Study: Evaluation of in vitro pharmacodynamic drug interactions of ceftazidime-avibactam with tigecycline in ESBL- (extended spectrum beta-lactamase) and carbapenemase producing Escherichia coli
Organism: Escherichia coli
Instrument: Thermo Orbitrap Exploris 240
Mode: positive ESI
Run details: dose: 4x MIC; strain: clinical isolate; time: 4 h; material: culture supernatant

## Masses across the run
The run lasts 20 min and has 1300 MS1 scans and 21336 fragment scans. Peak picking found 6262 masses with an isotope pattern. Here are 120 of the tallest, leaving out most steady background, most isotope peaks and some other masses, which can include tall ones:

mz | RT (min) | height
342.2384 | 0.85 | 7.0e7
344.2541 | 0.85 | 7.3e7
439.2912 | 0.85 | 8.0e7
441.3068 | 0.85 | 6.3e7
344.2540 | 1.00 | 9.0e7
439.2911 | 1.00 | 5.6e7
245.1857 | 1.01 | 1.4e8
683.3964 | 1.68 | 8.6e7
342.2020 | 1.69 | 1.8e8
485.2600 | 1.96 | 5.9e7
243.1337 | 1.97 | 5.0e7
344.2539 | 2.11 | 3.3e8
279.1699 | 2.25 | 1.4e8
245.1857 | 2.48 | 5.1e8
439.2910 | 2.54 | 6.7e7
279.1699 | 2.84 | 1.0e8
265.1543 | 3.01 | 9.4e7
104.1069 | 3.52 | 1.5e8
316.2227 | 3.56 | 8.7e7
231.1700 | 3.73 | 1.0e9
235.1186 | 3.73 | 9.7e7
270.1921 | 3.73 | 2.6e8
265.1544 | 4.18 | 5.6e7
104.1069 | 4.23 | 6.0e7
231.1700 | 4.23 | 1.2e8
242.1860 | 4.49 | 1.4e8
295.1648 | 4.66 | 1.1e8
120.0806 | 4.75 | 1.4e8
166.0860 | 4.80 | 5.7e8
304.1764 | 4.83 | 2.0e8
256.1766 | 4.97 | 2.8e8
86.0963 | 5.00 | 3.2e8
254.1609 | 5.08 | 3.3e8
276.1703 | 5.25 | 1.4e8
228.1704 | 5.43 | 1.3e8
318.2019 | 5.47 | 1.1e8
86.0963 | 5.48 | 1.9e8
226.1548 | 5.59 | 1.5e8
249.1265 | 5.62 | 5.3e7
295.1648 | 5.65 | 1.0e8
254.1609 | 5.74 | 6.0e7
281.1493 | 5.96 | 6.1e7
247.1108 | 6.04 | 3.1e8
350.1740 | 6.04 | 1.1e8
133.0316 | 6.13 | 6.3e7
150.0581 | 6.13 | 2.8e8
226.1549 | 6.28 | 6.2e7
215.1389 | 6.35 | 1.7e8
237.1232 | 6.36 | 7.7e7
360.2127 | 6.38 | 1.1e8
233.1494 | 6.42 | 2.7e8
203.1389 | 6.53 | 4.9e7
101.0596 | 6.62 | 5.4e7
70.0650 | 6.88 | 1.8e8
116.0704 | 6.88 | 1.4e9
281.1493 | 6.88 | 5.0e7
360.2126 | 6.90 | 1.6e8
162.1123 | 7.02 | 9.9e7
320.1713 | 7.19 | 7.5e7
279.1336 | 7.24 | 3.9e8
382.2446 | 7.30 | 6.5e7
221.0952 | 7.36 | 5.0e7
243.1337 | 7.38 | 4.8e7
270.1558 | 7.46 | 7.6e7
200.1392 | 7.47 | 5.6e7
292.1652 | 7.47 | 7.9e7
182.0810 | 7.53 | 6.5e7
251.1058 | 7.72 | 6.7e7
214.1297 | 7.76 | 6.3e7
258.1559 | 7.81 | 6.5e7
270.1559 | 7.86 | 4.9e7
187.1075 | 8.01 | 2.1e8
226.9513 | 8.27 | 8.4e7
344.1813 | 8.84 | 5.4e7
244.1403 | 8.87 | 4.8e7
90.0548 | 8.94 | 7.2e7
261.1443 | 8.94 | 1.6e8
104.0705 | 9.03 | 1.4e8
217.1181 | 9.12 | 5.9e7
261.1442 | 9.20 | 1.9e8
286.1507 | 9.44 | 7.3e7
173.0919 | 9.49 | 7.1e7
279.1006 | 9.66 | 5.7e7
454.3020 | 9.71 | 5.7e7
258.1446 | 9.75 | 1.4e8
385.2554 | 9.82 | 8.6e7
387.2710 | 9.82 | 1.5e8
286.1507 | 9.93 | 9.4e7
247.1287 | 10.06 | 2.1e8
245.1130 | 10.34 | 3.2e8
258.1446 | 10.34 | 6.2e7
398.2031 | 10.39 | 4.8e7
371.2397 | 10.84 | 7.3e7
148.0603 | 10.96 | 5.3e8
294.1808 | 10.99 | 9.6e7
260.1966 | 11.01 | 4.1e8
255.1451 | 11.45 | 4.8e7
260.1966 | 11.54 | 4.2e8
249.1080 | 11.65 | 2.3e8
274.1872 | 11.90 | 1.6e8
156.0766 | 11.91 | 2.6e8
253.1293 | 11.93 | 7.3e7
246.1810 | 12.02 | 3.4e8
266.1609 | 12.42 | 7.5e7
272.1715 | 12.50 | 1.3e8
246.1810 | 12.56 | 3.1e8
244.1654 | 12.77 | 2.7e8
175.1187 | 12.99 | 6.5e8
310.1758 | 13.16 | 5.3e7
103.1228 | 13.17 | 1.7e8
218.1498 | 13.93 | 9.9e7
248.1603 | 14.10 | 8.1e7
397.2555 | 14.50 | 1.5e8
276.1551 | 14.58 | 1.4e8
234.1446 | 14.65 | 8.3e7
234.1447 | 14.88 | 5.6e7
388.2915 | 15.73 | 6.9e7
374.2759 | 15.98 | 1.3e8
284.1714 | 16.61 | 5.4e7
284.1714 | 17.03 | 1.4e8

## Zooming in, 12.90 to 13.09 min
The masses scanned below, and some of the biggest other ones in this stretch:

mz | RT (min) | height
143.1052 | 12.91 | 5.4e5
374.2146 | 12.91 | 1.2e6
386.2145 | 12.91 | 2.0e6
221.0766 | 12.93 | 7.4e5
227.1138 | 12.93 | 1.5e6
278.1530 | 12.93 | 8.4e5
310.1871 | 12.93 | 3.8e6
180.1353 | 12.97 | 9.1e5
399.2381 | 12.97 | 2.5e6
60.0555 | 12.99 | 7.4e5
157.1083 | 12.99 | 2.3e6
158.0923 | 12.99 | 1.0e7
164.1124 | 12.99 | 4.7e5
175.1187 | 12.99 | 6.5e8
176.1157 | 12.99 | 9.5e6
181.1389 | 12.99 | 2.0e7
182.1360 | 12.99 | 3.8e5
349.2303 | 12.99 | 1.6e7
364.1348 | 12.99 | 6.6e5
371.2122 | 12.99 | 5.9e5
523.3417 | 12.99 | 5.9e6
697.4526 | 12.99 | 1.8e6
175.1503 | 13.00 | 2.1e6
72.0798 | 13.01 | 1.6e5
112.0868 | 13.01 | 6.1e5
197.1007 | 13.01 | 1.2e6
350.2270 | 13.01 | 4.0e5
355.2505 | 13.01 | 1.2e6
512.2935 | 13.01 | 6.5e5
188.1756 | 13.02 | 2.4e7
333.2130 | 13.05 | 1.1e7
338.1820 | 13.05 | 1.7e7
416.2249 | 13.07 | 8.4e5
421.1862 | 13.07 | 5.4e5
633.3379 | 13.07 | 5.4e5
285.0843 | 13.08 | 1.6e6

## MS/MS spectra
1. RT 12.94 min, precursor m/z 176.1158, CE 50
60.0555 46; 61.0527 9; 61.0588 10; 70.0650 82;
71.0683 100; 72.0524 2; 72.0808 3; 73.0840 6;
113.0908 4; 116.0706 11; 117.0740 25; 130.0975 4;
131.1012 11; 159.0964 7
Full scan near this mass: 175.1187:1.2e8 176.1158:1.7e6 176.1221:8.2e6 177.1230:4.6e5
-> Low-mass fragments fit 116.0706 C5H10NO2+, 70.0650 C4H8N+. Often a marker: 70.0650 (proline immonium); isomers are possible. No confident formula. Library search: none. The spectrum may be mixed.

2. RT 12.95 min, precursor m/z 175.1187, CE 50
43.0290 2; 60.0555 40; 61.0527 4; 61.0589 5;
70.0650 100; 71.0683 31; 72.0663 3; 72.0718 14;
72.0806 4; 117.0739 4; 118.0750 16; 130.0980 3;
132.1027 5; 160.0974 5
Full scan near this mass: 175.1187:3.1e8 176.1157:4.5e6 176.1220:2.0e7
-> [M+H]+ of C6H14N4O2; best candidate, uncertain: Arginine, NC(N)=NCCCC(N)C(=O)O. Likely class: Carboxylic acids and derivatives.
Chance of each structure for C6H14N4O2 [M+H]+: Arginine, NC(N)=NCCCC(N)C(=O)O (0.55) | something else (0.45)
Fragment ions: 70.0650 C4H8N+ (loss of C2H7N3O2)

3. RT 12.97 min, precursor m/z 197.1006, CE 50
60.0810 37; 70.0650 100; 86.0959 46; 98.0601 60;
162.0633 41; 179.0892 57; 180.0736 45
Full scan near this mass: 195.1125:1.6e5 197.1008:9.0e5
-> Comes out with scan 2, and the two masses fit one molecule, C6H14N4O2, as [M+H]+ there and [M+Na]+ here. Likely Arginine, NC(N)=NCCCC(N)C(=O)O (C6H14N4O2, [M+Na]+). Likely class: Carboxylic acids and derivatives. A better scan would help confirm this.
Chance of each structure for C6H14N4O2 [M+Na]+: Arginine, NC(N)=NCCCC(N)C(=O)O (0.73) | something else (0.27)
Fragment ions: 180.0736 C6H11N3NaO2+ (loss of NH3) | 98.0601 C5H8NO+ (loss of CH6N3NaO) | 86.0959 C5H12N+ (loss of CH2N3NaO2) | 70.0650 C4H8N+ (loss of C2H6N3NaO2) | 60.0810 C3H10N+ (loss of C3H4N3NaO2)

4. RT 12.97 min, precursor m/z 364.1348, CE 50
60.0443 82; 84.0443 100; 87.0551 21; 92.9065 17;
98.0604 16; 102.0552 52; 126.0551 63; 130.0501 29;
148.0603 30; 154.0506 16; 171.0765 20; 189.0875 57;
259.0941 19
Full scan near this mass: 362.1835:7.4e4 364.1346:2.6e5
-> Tentatively Ser-Glu-Glu, NC(CO)C(=O)NC(CCC(=O)O)C(=O)NC(CCC(=O)O)C(=O)O or a related isomer (C13H21N3O9, [M+H]+).
Fragment ions: 189.0875 C7H13N2O4+ (loss of C6H9NO5) | 171.0765 C7H11N2O3+ (loss of C6H11NO6) | 154.0506 C7H8NO3+ | 148.0603 C5H10NO4+ | 130.0501 C5H8NO3+ | 126.0551 C6H8NO2+ | 102.0552 C4H8NO2+ | 98.0604 C5H8NO+ | 87.0551 C3H7N2O+ | 84.0443 C4H6NO+ | 60.0443 C2H6NO+

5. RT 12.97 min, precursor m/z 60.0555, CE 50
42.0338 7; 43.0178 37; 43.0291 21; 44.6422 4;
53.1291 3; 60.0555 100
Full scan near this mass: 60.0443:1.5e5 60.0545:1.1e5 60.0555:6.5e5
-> Appears at about the same time as scan 2, which has this ion among its fragments, so it may be a piece broken off in the ion source. Going by this scan only: The ion is CH6N3+.

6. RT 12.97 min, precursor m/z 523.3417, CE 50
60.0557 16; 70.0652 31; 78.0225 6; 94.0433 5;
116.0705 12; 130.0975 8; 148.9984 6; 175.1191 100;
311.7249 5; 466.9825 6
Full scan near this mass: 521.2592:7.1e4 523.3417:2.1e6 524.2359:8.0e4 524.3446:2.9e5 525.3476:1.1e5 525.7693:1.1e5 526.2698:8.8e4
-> Low-mass fragments fit 130.0975 C5H12N3O+, 116.0705 C5H10NO2+, 70.0652 C4H8N+. Often a marker: 70.0652 (proline immonium); isomers are possible. No confident formula. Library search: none.

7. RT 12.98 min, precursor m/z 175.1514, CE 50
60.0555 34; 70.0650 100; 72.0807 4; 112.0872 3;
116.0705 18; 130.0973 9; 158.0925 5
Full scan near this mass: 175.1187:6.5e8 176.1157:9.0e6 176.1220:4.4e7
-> No confident formula. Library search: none. The spectrum may be mixed.

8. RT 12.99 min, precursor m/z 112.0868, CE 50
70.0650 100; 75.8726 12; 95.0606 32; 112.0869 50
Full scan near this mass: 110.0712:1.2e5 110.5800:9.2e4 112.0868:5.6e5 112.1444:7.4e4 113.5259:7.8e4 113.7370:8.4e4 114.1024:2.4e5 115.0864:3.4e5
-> Likely formula C5H9N3 ([M+H]+, ion C5H10N3+).
Fragment ions: 112.0869 precursor | 95.0606 C5H7N2+ (loss of NH3) | 70.0650 C4H8N+ (loss of CH2N2)

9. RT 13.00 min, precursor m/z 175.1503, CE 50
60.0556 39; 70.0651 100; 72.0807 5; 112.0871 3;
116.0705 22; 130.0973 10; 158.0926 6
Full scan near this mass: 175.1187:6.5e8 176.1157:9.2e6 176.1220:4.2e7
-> No confident formula. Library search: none. The spectrum may be mixed.

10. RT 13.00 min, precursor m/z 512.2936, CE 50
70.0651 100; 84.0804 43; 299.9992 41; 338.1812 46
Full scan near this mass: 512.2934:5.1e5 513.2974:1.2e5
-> Tentative composition C21H38N9O6+. A better scan would help confirm this.
Fragment ions: 338.1812 C15H24N5O4+ (loss of C6H14N4O2) | 84.0804 C5H10N+ | 70.0651 C4H8N+

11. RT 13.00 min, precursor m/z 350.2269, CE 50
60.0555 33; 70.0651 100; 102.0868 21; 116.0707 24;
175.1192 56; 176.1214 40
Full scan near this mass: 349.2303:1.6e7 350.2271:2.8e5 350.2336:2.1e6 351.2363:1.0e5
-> Low-mass fragments fit 116.0707 C5H10NO2+, 70.0651 C4H8N+. Often a marker: 70.0651 (proline immonium); isomers are possible. No confident formula. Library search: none. The spectrum may be mixed.

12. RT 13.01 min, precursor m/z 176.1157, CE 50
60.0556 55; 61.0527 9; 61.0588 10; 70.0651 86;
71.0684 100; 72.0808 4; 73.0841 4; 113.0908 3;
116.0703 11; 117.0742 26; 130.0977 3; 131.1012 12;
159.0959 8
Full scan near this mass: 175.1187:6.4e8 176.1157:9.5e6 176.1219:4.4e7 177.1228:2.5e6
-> Low-mass fragments fit 116.0703 C5H10NO2+, 70.0651 C4H8N+. Often a marker: 70.0651 (proline immonium); isomers are possible. No confident formula. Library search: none. The spectrum may be mixed.

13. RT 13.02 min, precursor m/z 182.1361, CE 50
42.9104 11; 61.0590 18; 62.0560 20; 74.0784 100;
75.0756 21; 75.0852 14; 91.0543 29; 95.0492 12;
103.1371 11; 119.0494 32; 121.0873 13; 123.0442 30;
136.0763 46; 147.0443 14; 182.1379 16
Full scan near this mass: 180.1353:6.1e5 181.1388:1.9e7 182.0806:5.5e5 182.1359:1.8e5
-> No confident formula. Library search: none. The spectrum may be mixed.

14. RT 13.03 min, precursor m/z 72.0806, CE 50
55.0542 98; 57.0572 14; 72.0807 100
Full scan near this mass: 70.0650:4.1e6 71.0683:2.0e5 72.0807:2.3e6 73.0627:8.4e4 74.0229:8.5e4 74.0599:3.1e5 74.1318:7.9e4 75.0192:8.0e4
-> The ion is C4H10N+.
Fragment ions: 72.0807 precursor | 55.0542 C4H7+ (loss of NH3)

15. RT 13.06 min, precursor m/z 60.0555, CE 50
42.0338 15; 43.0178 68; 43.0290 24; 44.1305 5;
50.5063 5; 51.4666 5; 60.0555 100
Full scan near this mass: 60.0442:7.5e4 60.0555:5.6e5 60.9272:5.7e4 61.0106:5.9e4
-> Comes out with scan 2, whose fragments include this mass, so it may be a piece formed before the scan. Without that clue: The ion is CH6N3+. May be an in-source fragment.

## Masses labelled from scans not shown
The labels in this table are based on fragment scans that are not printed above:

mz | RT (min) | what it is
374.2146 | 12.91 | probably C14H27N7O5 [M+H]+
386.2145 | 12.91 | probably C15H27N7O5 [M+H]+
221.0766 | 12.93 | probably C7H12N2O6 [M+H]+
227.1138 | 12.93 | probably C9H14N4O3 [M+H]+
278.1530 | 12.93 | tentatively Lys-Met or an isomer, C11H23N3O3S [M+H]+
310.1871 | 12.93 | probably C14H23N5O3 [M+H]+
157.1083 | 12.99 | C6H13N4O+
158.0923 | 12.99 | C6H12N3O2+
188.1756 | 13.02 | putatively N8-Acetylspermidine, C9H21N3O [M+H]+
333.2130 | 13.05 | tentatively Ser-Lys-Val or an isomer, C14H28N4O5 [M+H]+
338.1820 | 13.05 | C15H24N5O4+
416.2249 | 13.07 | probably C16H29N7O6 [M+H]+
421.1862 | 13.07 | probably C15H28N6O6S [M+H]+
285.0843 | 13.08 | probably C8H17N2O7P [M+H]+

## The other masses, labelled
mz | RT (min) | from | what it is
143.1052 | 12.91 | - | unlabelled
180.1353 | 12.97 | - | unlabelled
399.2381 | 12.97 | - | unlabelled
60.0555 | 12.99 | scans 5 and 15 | probably CH6N3+
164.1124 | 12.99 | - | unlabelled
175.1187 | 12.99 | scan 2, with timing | probably [M+H]+ of the molecule that gives 197.1007 (likely Arginine)
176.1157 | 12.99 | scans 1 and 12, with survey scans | probably an isotope peak of 175.1187
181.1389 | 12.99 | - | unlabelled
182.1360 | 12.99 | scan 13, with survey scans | probably an isotope peak of 181.1389
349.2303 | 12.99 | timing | probably [2M+H]+ of the molecule that gives 197.1007 (likely Arginine)
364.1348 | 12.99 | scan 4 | tentatively Ser-Glu-Glu or an isomer, C13H21N3O9 [M+H]+
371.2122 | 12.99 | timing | probably [2M+Na]+ of the molecule that gives 197.1007 (likely Arginine)
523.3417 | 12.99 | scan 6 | unlabelled
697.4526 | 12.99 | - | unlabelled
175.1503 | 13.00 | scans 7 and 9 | unlabelled
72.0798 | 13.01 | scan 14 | C4H10N+
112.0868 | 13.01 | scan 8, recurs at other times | probably C5H9N3 [M+H]+ (perhaps background, or a peak's tail)
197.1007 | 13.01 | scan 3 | likely Arginine, C6H14N4O2 [M+Na]+
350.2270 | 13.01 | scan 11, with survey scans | probably an isotope peak of 349.2303
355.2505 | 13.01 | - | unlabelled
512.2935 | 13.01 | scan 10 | tentatively C21H38N9O6+
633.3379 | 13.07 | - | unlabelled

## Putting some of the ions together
- At 13.01 min, 4 masses probably come from one molecule, likely Arginine (C6H14N4O2): 197.1007 [M+Na]+, 175.1187 [M+H]+, 349.2303 [2M+H]+ and 371.2122 [2M+Na]+.